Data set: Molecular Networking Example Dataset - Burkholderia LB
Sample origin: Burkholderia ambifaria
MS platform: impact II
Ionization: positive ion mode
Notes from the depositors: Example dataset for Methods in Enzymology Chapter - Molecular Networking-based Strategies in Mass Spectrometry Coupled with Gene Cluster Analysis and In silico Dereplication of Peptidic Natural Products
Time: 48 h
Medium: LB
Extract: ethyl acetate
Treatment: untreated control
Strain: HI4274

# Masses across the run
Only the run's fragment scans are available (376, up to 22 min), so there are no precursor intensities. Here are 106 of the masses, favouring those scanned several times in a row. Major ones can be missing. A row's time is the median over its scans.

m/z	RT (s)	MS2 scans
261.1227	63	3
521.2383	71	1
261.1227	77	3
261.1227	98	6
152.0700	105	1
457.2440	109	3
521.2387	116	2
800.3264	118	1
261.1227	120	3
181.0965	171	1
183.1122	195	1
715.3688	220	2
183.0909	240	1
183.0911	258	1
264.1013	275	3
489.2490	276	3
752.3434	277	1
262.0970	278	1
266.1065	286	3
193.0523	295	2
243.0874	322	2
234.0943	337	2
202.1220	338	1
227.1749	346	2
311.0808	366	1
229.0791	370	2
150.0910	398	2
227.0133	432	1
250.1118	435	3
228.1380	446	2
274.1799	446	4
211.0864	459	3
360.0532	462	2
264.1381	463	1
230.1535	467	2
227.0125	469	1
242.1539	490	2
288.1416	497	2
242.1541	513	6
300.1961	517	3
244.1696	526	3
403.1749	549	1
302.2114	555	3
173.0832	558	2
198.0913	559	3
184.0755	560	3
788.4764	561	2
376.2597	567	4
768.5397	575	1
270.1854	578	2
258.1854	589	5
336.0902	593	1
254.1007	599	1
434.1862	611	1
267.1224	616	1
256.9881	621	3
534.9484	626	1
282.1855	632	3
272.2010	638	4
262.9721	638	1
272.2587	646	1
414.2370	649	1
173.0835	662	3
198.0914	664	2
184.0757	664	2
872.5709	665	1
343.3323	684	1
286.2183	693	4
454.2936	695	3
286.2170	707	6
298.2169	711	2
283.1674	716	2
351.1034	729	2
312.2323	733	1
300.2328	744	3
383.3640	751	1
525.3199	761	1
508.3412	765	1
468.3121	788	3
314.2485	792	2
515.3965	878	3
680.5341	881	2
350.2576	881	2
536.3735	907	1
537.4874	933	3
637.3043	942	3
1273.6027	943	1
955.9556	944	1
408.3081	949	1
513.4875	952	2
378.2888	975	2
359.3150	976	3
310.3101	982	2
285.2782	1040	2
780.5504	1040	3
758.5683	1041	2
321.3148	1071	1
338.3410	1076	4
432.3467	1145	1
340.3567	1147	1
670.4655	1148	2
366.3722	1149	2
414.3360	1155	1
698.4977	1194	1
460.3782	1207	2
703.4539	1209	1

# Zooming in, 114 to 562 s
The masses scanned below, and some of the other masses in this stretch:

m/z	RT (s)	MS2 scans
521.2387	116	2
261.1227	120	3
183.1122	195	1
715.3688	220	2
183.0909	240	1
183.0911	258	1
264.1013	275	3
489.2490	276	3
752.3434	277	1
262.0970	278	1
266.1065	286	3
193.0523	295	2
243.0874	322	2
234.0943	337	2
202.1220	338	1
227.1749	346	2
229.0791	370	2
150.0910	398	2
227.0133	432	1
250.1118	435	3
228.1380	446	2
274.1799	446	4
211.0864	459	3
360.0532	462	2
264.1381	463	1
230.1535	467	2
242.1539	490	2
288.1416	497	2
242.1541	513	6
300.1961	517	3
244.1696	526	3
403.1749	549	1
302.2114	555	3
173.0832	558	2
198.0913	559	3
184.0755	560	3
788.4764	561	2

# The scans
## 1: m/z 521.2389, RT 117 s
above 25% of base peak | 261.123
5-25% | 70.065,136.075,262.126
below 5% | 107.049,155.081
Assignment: The ion is C28H33N4O6+. Confidence 1.00. Likely class: Carboxylic acids and derivatives.
Peak assignments: 70.065 = C4H8N+; 107.049 = C7H7O+; 136.075 = C8H10NO+; 155.081 = C7H11N2O2+; 261.123 = C14H17N2O3+

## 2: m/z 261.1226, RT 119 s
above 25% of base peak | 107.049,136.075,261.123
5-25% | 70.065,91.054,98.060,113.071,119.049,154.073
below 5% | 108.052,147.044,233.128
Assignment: [M+H]+ of cyclo(tyrosyl-prolyl) (C14H16N2O3); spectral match. O=C1C(Cc2ccc(O)cc2)N=C(O)C2CCCN12.
Peak assignments: 70.065 = C4H8N+ pyrrolinium (proline/pyrrolidine immonium); 91.054 = C7H7+ benzyl/tropylium; 98.060 = C5H8NO+ (C9H9NO2 lost); 107.049 = C7H7O+ hydroxybenzyl; 113.071 = C5H9N2O+ (C9H8O2 lost); 119.049 = C8H7O+ (C6H10N2O2 lost); 136.075 = C8H10NO+ tyrosine immonium; 147.044 = C9H7O2+ (C5H10N2O lost); 154.073 = C7H10N2O2+•; 233.128 = C13H17N2O2+ (CO lost); 261.123 = precursor

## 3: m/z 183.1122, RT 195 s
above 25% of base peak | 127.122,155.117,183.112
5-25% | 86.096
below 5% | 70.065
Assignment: The ion is C9H15N2O2+. Confidence 0.99.
Ranked candidates for C9H14N2O2 [M+H]+: 10% Cyclo(dehydroala-Leu), C=C1NC(=O)C(CC(C)C)NC1=O; 90% other
Peak assignments: 70.065 = C4H8N+ (C5H7NO2 lost); 86.096 = C5H12N+ (C4H3NO2 lost); 127.122 = C7H15N2+ (C2O2 lost); 155.117 = C8H15N2O+ (CO lost); 183.112 = precursor

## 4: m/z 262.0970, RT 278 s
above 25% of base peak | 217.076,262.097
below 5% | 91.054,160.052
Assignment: Ion C16H12N3O+, likely [M+H]+ of C16H11N3O; structure open. Confidence 0.94.
Peak assignments: 91.054 = C7H7+ (C9H5N3O lost); 217.076 = C15H9N2+ (CH3NO lost); 262.097 = precursor

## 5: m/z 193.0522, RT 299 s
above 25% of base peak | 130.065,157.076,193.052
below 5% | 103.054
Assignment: Ion C10H10ClN2+, likely [M+H]+ of C10H9ClN2; structure open. Confidence 0.99.
Peak assignments: 103.054 = C8H7+ (C2H3ClN2 lost); 130.065 = C9H8N+ (CH2ClN lost); 157.076 = C10H9N2+ (HCl lost); 193.052 = precursor

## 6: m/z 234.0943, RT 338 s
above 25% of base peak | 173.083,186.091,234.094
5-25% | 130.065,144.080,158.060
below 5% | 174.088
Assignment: Ion C13H16NOS+, likely [M+H]+ of C13H15NOS; structure open. Confidence 0.99. Likely class: Quinolines and derivatives.
Ranked candidates for C13H15NOS [M+H]+: 8% CSCCc1cc(=O)c2ccccc2n1C (in silico); 4% CSCCc1nc2ccccc2c(O)c1C (in silico); 88% other
Peak assignments: 130.065 = C9H8N+ (C4H8OS lost); 144.080 = C10H10N+ (C3H6OS lost); 158.060 = C10H8NO+ (C3H8S lost); 173.083 = C11H11NO+•; 186.091 = C12H12NO+ (CH4S lost); 234.094 = precursor

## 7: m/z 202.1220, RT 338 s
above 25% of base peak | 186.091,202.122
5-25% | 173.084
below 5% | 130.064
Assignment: Ion C13H16NO+, likely [M+H]+ of C13H15NO; structure open. Confidence 0.90.
Ranked candidates for C13H15NO [M+H]+: 16% 3a-methyl-2,3,4,5-tetrahydrobenzo[g]indol-7-ol, CC12CCN=C1c1ccc(O)cc1CC2; 12% 3-ethyl-2,8-dimethylquinolin-4-ol, CCc1c(C)nc2c(C)cccc2c1O; 4% Leptomerine, CCCc1cc(=O)c2ccccc2n1C; 68% other
Peak assignments: 130.064 = C9H8N+ (C4H8O lost); 173.084 = C11H11NO+•; 186.091 = C12H12NO+ (CH4 lost); 202.122 = precursor

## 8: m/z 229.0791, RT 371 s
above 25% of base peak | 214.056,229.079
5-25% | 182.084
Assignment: Ion C13H13N2S+, likely [M+H]+ of C13H12N2S; structure open. Confidence 0.93.
Ranked candidates for C13H12N2S [M+H]+: 18% 10-methyl-3-phenothiazinamine, CN1c2ccccc2Sc2cc(N)ccc21; 82% other
Peak assignments: 182.084 = C12H10N2+•; 214.056 = C12H10N2S+•; 229.079 = precursor

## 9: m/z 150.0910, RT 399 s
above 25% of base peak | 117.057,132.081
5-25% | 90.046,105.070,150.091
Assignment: Ion C9H12NO+, likely [M+H]+ of C9H11NO; structure open. Confidence 0.99.
Ranked candidates for C9H11NO [M+H]+: 37% Cathinone, CC(N)C(=O)c1ccccc1; 5% 2-amino-1-(4-methylphenyl)ethanone, Cc1ccc(C(=O)CN)cc1; 4% 2-(methylamino)-1-phenylethanone, CNCC(=O)c1ccccc1; 54% other
Peak assignments: 105.070 = C8H9+ (CH3NO lost); 117.057 = C8H7N+•; 132.081 = C9H10N+ (H2O lost); 150.091 = precursor

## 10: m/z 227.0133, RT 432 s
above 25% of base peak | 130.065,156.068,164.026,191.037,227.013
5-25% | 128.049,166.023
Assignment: Ion C10H9Cl2N2+, likely [M+H]+ of C10H8Cl2N2; structure open. Confidence 0.98.
Ranked candidates for C10H8Cl2N2 [M+H]+: 23% aminopyrrolnitrin, Nc1c(Cl)cccc1-c1c[nH]cc1Cl; 5% 1-[4-chloro-2-(chloromethyl)phenyl]imidazole, ClCc1cc(Cl)ccc1-n1ccnc1; 72% other
Peak assignments: 128.049 = C9H6N+ (CH3Cl2N lost); 130.065 = C9H8N+ (CHCl2N lost); 164.026 = C9H7ClN+ (CH2ClN lost); 191.037 = C10H8ClN2+ (HCl lost); 227.013 = precursor

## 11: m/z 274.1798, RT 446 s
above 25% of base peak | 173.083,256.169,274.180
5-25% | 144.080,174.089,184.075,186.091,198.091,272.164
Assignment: Ion C17H24NO2+, likely [M+H]+ of C17H23NO2; structure open. Confidence 0.99. Likely class: Quinolines and derivatives.
Ranked candidates for C17H23NO2 [M+H]+: 10% Cc1c(CCCCCCCO)[nH]c2ccccc2c1=O (in silico); 3% Cc1c(CCCCCC(C)O)[nH]c2ccccc2c1=O (in silico); 87% other
Peak assignments: 144.080 = C10H10N+ (C7H14O2 lost); 173.083 = C11H11NO+•; 186.091 = C12H12NO+ (C5H12O lost); 256.169 = C17H22NO+ (H2O lost); 274.180 = precursor

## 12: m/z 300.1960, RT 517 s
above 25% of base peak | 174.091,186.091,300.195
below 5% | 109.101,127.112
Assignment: Ion C19H26NO2+, likely [M+H]+ of C19H25NO2; structure open. Confidence 0.96. Likely class: Quinolines and derivatives.
Ranked candidates for C19H25NO2 [M+H]+: 16% 1-hydroxy-3-methyl-2-[(E)-non-2-enyl]quinolin-4-one, CCCCCCC=CCc1c(C)c(=O)c2ccccc2n1O; 3% 1-methyl-2-(8-oxononyl)quinolin-4-one, CC(=O)CCCCCCCc1cc(=O)c2ccccc2n1C; 3% CCCCCCC1OC1Cc1[nH]c2ccccc2c(=O)c1C (in silico); 78% other
Peak assignments: 109.101 = C8H13+ (C11H13NO2 lost); 127.112 = C8H15O+ (C11H11NO lost); 174.091 = C11H12NO+ (C8H14O lost); 186.091 = C12H12NO+ (C7H14O lost); 300.195 = precursor

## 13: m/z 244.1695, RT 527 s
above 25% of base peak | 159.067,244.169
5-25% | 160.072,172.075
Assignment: C16H21NO, seen as [M+H]+; assigned to HHQ, CCCCCCCc1cc(=O)c2ccccc2[nH]1. Confidence 0.99. Likely class: Quinolines and derivatives.
Ranked candidates for C16H21NO [M+H]+: 99% HHQ, CCCCCCCc1cc(=O)c2ccccc2[nH]1; 1% other
Peak assignments: 159.067 = C10H9NO+•; 172.075 = C11H10NO+ (*CCc1cc(=O)c2ccccc2[nH]1); 244.169 = precursor

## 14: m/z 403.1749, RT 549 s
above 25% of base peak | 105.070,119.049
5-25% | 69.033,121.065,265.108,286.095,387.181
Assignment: Ion C22H27O7+, likely [M+H]+ of C22H26O7; structure open. Confidence 0.93. Likely class: Benzene and substituted derivatives.
Ranked candidates for C22H26O7 [M+H]+: 6% Cc1ccc(C2OC3COC(c4ccc(CO)cc4)OC3C(C(O)CO)O2)cc1 (in silico); 4% Cc1ccc(C2OCC3OC(c4ccc(CO)cc4)OC(C(O)CO)C3O2)cc1 (in silico); 4% Cc1ccc(C(=O)OCC(O)C(O)C(O)C2COC(c3ccc(C)cc3)O2)cc1 (in silico); 86% other
Peak assignments: 69.033 = C4H5O+; 105.070 = C8H9+; 119.049 = C8H7O+; 121.065 = C8H9O+; 265.108 = C14H17O5+ (C8H10O2 lost)

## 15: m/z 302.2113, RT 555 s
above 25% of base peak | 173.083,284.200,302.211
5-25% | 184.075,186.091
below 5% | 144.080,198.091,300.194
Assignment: Ion C19H28NO2+, likely [M+H]+ of C19H27NO2; structure open. Confidence 1.00. Likely class: Quinolines and derivatives.
Peak assignments: 144.080 = C10H10N+ (C9H18O2 lost); 173.083 = C11H11NO+•; 186.091 = C12H12NO+ (C7H16O lost); 284.200 = C19H26NO+ (H2O lost); 302.211 = precursor

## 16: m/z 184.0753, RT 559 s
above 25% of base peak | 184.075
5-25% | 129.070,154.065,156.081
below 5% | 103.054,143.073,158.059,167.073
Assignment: The ion is C12H10NO+. Confidence 1.00.
Peak assignments: 103.054 = C8H7+ (C4H3NO lost); 129.070 = C10H9+ (C2HNO lost); 143.073 = C10H9N+•; 154.065 = C11H8N+ (CH2O lost); 156.081 = C11H10N+ (CO lost); 158.059 = C10H8NO+ (C2H2 lost); 167.073 = C12H9N+•; 184.075 = precursor

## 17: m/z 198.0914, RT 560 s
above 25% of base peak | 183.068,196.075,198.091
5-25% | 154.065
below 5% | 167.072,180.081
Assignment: The ion is C13H12NO+. Confidence 1.00.
Peak assignments: 154.065 = C11H8N+ (C2H4O lost); 180.081 = C13H10N+ (H2O lost); 183.068 = C12H9NO+•; 198.091 = precursor

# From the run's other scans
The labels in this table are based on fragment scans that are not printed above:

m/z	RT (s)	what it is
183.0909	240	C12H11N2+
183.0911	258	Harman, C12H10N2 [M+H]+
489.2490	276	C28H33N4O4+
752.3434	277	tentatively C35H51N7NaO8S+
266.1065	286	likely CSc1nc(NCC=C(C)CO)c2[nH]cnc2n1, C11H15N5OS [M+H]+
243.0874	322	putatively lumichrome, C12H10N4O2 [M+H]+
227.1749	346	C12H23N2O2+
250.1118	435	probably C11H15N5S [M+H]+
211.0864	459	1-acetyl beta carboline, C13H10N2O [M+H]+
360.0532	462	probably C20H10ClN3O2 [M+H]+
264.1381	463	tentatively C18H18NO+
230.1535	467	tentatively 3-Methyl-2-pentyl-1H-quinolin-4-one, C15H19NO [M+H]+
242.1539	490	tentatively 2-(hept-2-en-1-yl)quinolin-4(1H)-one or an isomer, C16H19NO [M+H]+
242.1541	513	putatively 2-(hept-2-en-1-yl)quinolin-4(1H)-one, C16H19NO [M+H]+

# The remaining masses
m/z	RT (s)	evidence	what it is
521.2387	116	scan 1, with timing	probably [2M+H]+ of the molecule that gives 261.1227 (putatively cyclo(tyrosyl-prolyl))
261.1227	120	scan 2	putatively cyclo(tyrosyl-prolyl), C14H16N2O3 [M+H]+
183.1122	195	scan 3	C9H15N2O2+
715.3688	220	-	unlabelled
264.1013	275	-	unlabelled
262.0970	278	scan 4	probably C16H11N3O [M+H]+
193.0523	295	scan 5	probably C10H9ClN2 [M+H]+
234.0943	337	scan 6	probably C13H15NOS [M+H]+
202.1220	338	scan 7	probably C13H15NO [M+H]+
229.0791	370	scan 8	probably C13H12N2S [M+H]+
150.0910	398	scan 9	probably C9H11NO [M+H]+
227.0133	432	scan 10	probably C10H8Cl2N2 [M+H]+
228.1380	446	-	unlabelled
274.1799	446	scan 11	probably C17H23NO2 [M+H]+
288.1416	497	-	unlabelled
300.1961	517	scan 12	probably C19H25NO2 [M+H]+
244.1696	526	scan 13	HHQ, C16H21NO [M+H]+
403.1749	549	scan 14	probably C22H26O7 [M+H]+
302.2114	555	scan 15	probably C19H27NO2 [M+H]+
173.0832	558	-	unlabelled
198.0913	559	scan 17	C13H12NO+
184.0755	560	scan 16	C12H10NO+
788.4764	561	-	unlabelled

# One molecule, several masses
- At 120 s, 2 masses probably come from one molecule, putatively cyclo(tyrosyl-prolyl) (C14H16N2O3): 261.1227 [M+H]+ and 521.2387 [2M+H]+.